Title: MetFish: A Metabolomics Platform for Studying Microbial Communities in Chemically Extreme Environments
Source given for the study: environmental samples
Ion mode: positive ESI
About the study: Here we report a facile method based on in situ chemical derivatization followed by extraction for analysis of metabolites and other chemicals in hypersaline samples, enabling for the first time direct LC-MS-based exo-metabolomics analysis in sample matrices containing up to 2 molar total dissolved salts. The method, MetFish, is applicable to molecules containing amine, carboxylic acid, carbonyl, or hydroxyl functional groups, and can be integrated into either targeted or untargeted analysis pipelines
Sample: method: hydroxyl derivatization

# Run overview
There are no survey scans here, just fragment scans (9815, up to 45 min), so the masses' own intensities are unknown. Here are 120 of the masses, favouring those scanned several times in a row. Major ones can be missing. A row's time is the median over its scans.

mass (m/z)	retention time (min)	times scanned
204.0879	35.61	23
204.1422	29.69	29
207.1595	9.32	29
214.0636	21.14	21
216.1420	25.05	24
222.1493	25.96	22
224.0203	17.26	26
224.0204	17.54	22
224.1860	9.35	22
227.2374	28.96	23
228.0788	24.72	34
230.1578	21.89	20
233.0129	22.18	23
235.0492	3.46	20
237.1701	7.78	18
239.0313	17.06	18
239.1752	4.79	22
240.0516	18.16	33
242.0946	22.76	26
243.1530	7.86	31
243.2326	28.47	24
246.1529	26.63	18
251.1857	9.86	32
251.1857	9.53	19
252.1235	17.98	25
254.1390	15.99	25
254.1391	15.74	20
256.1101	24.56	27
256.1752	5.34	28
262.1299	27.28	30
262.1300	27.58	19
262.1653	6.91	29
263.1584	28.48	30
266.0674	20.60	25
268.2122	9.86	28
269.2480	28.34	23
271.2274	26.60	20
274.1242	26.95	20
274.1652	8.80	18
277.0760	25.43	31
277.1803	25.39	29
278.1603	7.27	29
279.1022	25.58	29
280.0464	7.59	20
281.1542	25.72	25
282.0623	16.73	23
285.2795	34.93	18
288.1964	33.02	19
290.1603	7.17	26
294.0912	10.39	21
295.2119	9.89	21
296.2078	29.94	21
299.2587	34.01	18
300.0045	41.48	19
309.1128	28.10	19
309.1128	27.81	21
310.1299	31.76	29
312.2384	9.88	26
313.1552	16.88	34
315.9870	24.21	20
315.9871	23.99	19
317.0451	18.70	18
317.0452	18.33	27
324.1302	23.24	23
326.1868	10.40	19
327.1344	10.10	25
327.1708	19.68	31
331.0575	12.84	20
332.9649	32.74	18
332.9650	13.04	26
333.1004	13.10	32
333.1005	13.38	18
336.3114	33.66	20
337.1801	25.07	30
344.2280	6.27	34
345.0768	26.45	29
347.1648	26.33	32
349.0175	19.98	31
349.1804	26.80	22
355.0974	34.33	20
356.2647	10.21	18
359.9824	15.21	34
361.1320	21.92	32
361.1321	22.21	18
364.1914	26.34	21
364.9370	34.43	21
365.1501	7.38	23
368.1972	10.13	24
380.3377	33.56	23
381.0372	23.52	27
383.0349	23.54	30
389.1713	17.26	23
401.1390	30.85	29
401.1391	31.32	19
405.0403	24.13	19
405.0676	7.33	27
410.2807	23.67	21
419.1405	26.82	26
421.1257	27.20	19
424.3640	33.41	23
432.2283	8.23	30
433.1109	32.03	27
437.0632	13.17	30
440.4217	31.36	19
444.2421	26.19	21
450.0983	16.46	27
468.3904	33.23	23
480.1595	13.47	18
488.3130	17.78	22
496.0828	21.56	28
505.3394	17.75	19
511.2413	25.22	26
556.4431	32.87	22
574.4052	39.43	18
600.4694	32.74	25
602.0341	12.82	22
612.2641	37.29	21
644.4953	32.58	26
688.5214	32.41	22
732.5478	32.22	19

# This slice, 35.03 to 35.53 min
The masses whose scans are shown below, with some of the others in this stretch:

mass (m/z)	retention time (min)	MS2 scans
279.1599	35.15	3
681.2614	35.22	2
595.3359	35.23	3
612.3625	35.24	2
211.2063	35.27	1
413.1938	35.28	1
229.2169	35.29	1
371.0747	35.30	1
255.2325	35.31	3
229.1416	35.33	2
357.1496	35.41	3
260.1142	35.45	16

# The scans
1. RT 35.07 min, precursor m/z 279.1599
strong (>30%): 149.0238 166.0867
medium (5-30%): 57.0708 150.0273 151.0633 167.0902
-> Likely formula C16H22O4 ([M+H]+, ion C16H23O4+). Class: Benzene and substituted derivatives.
Annotated peaks:
149.0238 = C8H5O3+ loss of C8H18O
57.0708 = C4H9+

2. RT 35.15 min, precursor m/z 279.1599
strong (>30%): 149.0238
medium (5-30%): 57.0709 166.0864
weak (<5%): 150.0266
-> Likely formula C16H22O4 ([M+H]+, ion C16H23O4+). Class: Benzene and substituted derivatives.
Annotated peaks:
149.0238 = C8H5O3+ loss of C8H18O
57.0709 = C4H9+

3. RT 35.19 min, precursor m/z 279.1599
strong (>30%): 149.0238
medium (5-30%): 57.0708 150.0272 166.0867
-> Likely formula C16H22O4 ([M+H]+, ion C16H23O4+). Class: Benzene and substituted derivatives. A better scan would help confirm this.
Annotated peaks:
149.0238 = C8H5O3+ loss of C8H18O
57.0708 = C4H9+

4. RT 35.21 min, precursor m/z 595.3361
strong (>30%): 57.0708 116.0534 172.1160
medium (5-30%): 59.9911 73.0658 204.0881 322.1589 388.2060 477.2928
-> Low-mass fragments fit 73.0658 C4H9O+, 57.0708 C4H9+. No confident formula. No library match.

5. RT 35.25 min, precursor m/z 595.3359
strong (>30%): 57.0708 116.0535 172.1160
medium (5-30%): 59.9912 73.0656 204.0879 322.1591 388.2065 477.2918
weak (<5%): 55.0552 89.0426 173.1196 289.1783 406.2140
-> Low-mass fragments fit 73.0656 C4H9O+, 57.0708 C4H9+. No confident formula. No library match.

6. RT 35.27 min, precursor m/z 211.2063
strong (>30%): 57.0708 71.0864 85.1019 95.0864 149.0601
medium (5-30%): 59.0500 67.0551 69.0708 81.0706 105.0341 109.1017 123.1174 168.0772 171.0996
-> [M+H-H2O]+ of C14H28O2; a weak lead is Myristic acid, CCCCCCCCCCCCCC(=O)O or something close to it. Class: Fatty Acyls.
Annotated peaks:
123.1174 = C9H15+ loss of C5H12O
109.1017 = C8H13+ loss of C6H14O
95.0864 = C7H11+ loss of C7H16O
85.1019 = C6H13+ loss of C8H14O
81.0706 = C6H9+ loss of C8H18O
71.0864 = C5H11+ loss of C9H16O
69.0708 = C5H9+ loss of C9H18O
67.0551 = C5H7+ loss of C9H20O
59.0500 = C3H7O+ loss of C11H20
57.0708 = C4H9+ loss of C10H18O
Possible structures for C14H28O2 [M+H-H2O]+ (probability):
Myristic acid, CCCCCCCCCCCCCC(=O)O (32%)
2-hydroxytetradecan-5-one, CCCCCCCCCC(=O)CCC(C)O (8%)
1-hydroxytetradecan-4-one, CCCCCCCCCCC(=O)CCCO (5%)
something else (55%)

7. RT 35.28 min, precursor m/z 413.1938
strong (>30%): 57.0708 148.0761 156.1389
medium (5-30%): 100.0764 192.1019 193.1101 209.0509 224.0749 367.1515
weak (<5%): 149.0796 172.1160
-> Ion formula probably C22H30NaO6+. Another ion of the same compound would help confirm this. Some main peaks are unassigned, so the spectrum may be mixed.

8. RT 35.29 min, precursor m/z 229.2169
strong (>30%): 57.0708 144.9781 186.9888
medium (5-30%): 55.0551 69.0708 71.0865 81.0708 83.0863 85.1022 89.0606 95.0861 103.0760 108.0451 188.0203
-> Likely formula C14H28O2 ([M+H]+, ion C14H29O2+).

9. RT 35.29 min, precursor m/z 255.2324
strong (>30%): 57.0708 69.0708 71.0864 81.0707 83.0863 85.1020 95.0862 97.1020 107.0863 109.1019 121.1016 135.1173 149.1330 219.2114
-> Composition C16H31O2+; not identified further.
Annotated peaks:
219.2114 = C16H27+ loss of 2 H2O
135.1173 = C10H15+
121.1016 = C9H13+
109.1019 = C8H13+ loss of C8H18O2
107.0863 = C8H11+
97.1020 = C7H13+ loss of C9H18O2
95.0862 = C7H11+ loss of C9H20O2
85.1020 = C6H13+ loss of C10H18O2
83.0863 = C6H11+ loss of C10H20O2
81.0707 = C6H9+ loss of C10H22O2
71.0864 = C5H11+ loss of C11H20O2
69.0708 = C5H9+ loss of C11H22O2
57.0708 = C4H9+ loss of C12H22O2

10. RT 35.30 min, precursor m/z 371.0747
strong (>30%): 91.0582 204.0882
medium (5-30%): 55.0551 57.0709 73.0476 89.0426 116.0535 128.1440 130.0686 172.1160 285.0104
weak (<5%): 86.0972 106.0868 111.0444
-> Low-mass fragments fit 128.1440 C8H18N+, 57.0709 C4H9+, 55.0551 C4H7+. No confident formula. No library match.

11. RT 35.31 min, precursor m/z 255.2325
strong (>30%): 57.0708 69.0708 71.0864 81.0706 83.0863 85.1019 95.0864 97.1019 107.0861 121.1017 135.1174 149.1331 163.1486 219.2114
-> Composition C16H31O2+; not identified further.
Annotated peaks:
219.2114 = C16H27+ loss of 2 H2O
135.1174 = C10H15+
121.1017 = C9H13+
107.0861 = C8H11+
97.1019 = C7H13+ loss of C9H18O2
95.0864 = C7H11+ loss of C9H20O2
85.1019 = C6H13+ loss of C10H18O2
83.0863 = C6H11+ loss of C10H20O2
81.0706 = C6H9+ loss of C10H22O2
71.0864 = C5H11+ loss of C11H20O2
69.0708 = C5H9+ loss of C11H22O2
57.0708 = C4H9+ loss of C12H22O2

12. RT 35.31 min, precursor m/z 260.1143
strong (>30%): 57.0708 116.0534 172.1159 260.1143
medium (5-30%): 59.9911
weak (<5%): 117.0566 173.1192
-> Formula candidates: C12H22NOS2+ 0.86. If right, neutral C12H21NOS2, [M+H]+. Assuming C12H22NOS2+: peaks explained: 172.1159 C9H18NS+, 116.0534 C5H10NS+, 59.9911 CH2NS+, 57.0708 C4H9+. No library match.

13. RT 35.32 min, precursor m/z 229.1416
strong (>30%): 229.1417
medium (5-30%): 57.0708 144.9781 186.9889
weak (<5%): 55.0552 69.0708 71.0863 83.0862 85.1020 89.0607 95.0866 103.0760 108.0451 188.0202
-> Ion formula probably C10H22NaO4+. The call may need more than this one scan.

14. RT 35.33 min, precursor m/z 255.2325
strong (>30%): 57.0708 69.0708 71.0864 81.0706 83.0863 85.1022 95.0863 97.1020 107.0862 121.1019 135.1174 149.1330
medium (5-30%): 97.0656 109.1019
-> Composition C16H31O2+; not identified further.
Annotated peaks:
135.1174 = C10H15+
121.1019 = C9H13+
109.1019 = C8H13+ loss of C8H18O2
107.0862 = C8H11+
97.1020 = C7H13+ loss of C9H18O2
97.0656 = C6H9O+ loss of C10H22O
95.0863 = C7H11+ loss of C9H20O2
85.1022 = C6H13+ loss of C10H18O2
83.0863 = C6H11+ loss of C10H20O2
81.0706 = C6H9+ loss of C10H22O2
71.0864 = C5H11+ loss of C11H20O2
69.0708 = C5H9+ loss of C11H22O2
57.0708 = C4H9+ loss of C12H22O2

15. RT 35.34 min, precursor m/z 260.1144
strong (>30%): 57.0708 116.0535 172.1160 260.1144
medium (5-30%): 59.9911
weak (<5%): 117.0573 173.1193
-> Ion C12H22NOS2+; neutral C12H21NOS2, RDBE 3; structure open.
Annotated peaks:
260.1144 = C12H22NOS2+ (precursor)
172.1160 = C9H18NS+ loss of C3H4OS
116.0535 = C5H10NS+ loss of C7H12OS
59.9911 = CH2NS+
57.0708 = C4H9+

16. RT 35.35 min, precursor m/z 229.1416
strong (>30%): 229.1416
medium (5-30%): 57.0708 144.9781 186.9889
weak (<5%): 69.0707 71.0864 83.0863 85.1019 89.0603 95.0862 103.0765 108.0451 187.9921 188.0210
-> Ion formula probably C10H22NaO4+. The call may need more than this one scan.

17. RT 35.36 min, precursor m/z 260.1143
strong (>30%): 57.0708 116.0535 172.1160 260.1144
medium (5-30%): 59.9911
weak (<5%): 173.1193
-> Formula candidates: C12H22NOS2+ 0.89. If right, neutral C12H21NOS2, [M+H]+. Assuming C12H22NOS2+: peaks explained: 172.1160 C9H18NS+, 116.0535 C5H10NS+, 59.9911 CH2NS+, 57.0708 C4H9+. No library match.

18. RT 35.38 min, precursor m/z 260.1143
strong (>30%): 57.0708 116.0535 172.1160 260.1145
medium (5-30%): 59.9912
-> Formula candidates: C12H22NOS2+ 0.85. If right, neutral C12H21NOS2, [M+H]+. Assuming C12H22NOS2+: peaks explained: 172.1160 C9H18NS+, 116.0535 C5H10NS+, 59.9912 CH2NS+, 57.0708 C4H9+. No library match.

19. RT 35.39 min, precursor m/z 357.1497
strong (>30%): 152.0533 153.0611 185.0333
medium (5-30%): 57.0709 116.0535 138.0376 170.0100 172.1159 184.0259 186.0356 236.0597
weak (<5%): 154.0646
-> Likely formula C17H28N2S3 ([M+H]+, ion C17H29N2S3+).
Annotated peaks:
185.0333 = C8H11NS2+•
184.0259 = C8H10NS2+ loss of C9H19NS
172.1159 = C9H18NS+ loss of C8H11NS2
170.0100 = C7H8NS2+ loss of C10H21NS
153.0611 = C8H11NS+•
152.0533 = C8H10NS+
138.0376 = C7H8NS+
116.0535 = C5H10NS+
57.0709 = C4H9+
Possible structures for C17H28N2S3 [M+H]+ (probability):
CCCCN(CCCC)C(=S)SSc1ccc(N(C)C)cc1 (in silico) (16%)
CC(C)CN(CC(C)C)C(=S)SSc1ccc(N(C)C)cc1 (in silico) (4%)
something else (80%)

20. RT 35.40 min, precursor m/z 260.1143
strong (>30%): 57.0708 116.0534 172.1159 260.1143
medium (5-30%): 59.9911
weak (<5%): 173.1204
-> Formula candidates: C12H22NOS2+ 0.89. If right, neutral C12H21NOS2, [M+H]+. Assuming C12H22NOS2+: assigned product ions: 172.1159 C9H18NS+, 116.0534 C5H10NS+, 59.9911 CH2NS+, 57.0708 C4H9+. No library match.

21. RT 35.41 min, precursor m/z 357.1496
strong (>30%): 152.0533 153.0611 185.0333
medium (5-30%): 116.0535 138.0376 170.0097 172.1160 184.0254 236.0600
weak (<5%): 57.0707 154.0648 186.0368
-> Likely formula C17H28N2S3 ([M+H]+, ion C17H29N2S3+).
Annotated peaks:
185.0333 = C8H11NS2+•
184.0254 = C8H10NS2+ loss of C9H19NS
172.1160 = C9H18NS+ loss of C8H11NS2
170.0097 = C7H8NS2+ loss of C10H21NS
153.0611 = C8H11NS+•
152.0533 = C8H10NS+
138.0376 = C7H8NS+
116.0535 = C5H10NS+
Possible structures for C17H28N2S3 [M+H]+ (probability):
CCCCN(CCCC)C(=S)SSc1ccc(N(C)C)cc1 (in silico) (16%)
CC(C)CN(CC(C)C)C(=S)SSc1ccc(N(C)C)cc1 (in silico) (4%)
something else (80%)

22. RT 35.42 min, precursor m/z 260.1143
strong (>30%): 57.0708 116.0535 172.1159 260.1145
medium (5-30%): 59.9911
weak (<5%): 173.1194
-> Formula candidates: C12H22NOS2+ 0.87. If right, neutral C12H21NOS2, [M+H]+. Assuming C12H22NOS2+: fragment formulas: 172.1159 C9H18NS+, 116.0535 C5H10NS+, 59.9911 CH2NS+, 57.0708 C4H9+. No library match.

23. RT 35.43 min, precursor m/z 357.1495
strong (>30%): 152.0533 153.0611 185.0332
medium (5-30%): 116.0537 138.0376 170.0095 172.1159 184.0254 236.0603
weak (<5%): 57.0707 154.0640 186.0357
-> Likely formula C17H28N2S3 ([M+H]+, ion C17H29N2S3+).
Annotated peaks:
236.0603 = C9H18NS3+ loss of C8H11N
185.0332 = C8H11NS2+•
184.0254 = C8H10NS2+ loss of C9H19NS
172.1159 = C9H18NS+ loss of C8H11NS2
170.0095 = C7H8NS2+ loss of C10H21NS
153.0611 = C8H11NS+•
152.0533 = C8H10NS+
138.0376 = C7H8NS+
116.0537 = C5H10NS+
57.0707 = C4H9+
Possible structures for C17H28N2S3 [M+H]+ (probability):
CCCCN(CCCC)C(=S)SSc1ccc(N(C)C)cc1 (in silico) (16%)
CC(C)CN(CC(C)C)C(=S)SSc1ccc(N(C)C)cc1 (in silico) (4%)
something else (80%)

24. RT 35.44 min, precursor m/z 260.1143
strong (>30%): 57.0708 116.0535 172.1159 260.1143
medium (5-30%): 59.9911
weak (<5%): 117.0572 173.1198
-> Formula candidates: C12H22NOS2+ 0.89. If right, neutral C12H21NOS2, [M+H]+. Assuming C12H22NOS2+: assigned product ions: 172.1159 C9H18NS+, 116.0535 C5H10NS+, 59.9911 CH2NS+, 57.0708 C4H9+. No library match.

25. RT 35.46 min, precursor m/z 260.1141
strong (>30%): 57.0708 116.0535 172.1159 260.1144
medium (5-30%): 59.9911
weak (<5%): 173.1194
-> Ion C12H22NOS2+; neutral C12H21NOS2, RDBE 3; structure open.
Annotated peaks:
260.1144 = C12H22NOS2+ (precursor)
172.1159 = C9H18NS+ loss of C3H4OS
116.0535 = C5H10NS+ loss of C7H12OS
59.9911 = CH2NS+
57.0708 = C4H9+

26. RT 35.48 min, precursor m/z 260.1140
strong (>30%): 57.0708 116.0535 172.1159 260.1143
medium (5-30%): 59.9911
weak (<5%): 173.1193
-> Formula candidates: C12H22NOS2+ 0.88. If right, neutral C12H21NOS2, [M+H]+. Assuming C12H22NOS2+: assigned ions: 172.1159 C9H18NS+, 116.0535 C5H10NS+, 59.9911 CH2NS+, 57.0708 C4H9+. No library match.

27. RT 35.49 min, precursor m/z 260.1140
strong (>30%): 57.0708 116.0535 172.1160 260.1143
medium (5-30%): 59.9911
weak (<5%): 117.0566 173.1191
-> Low-mass fragments fit 57.0708 C4H9+. Formula candidates: C12H22NOS2+ 0.34. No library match.

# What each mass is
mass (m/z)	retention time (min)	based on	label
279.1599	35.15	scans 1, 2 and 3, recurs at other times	probably C16H22O4 [M+H]+ (perhaps background, or a peak's tail)
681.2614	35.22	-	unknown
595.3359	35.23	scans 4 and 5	unknown
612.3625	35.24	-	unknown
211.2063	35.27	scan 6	tentatively Myristic acid or an isomer, C14H28O2 [M+H-H2O]+
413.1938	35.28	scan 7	tentatively C22H30NaO6+ (the spectrum may be mixed)
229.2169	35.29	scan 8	probably C14H28O2 [M+H]+
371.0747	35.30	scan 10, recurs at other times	unknown (perhaps background, or a peak's tail)
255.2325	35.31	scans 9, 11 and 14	C16H31O2+
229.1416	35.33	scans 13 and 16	tentatively C10H22NaO4+
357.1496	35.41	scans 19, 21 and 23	probably C17H28N2S3 [M+H]+
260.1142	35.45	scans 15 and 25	C12H22NOS2+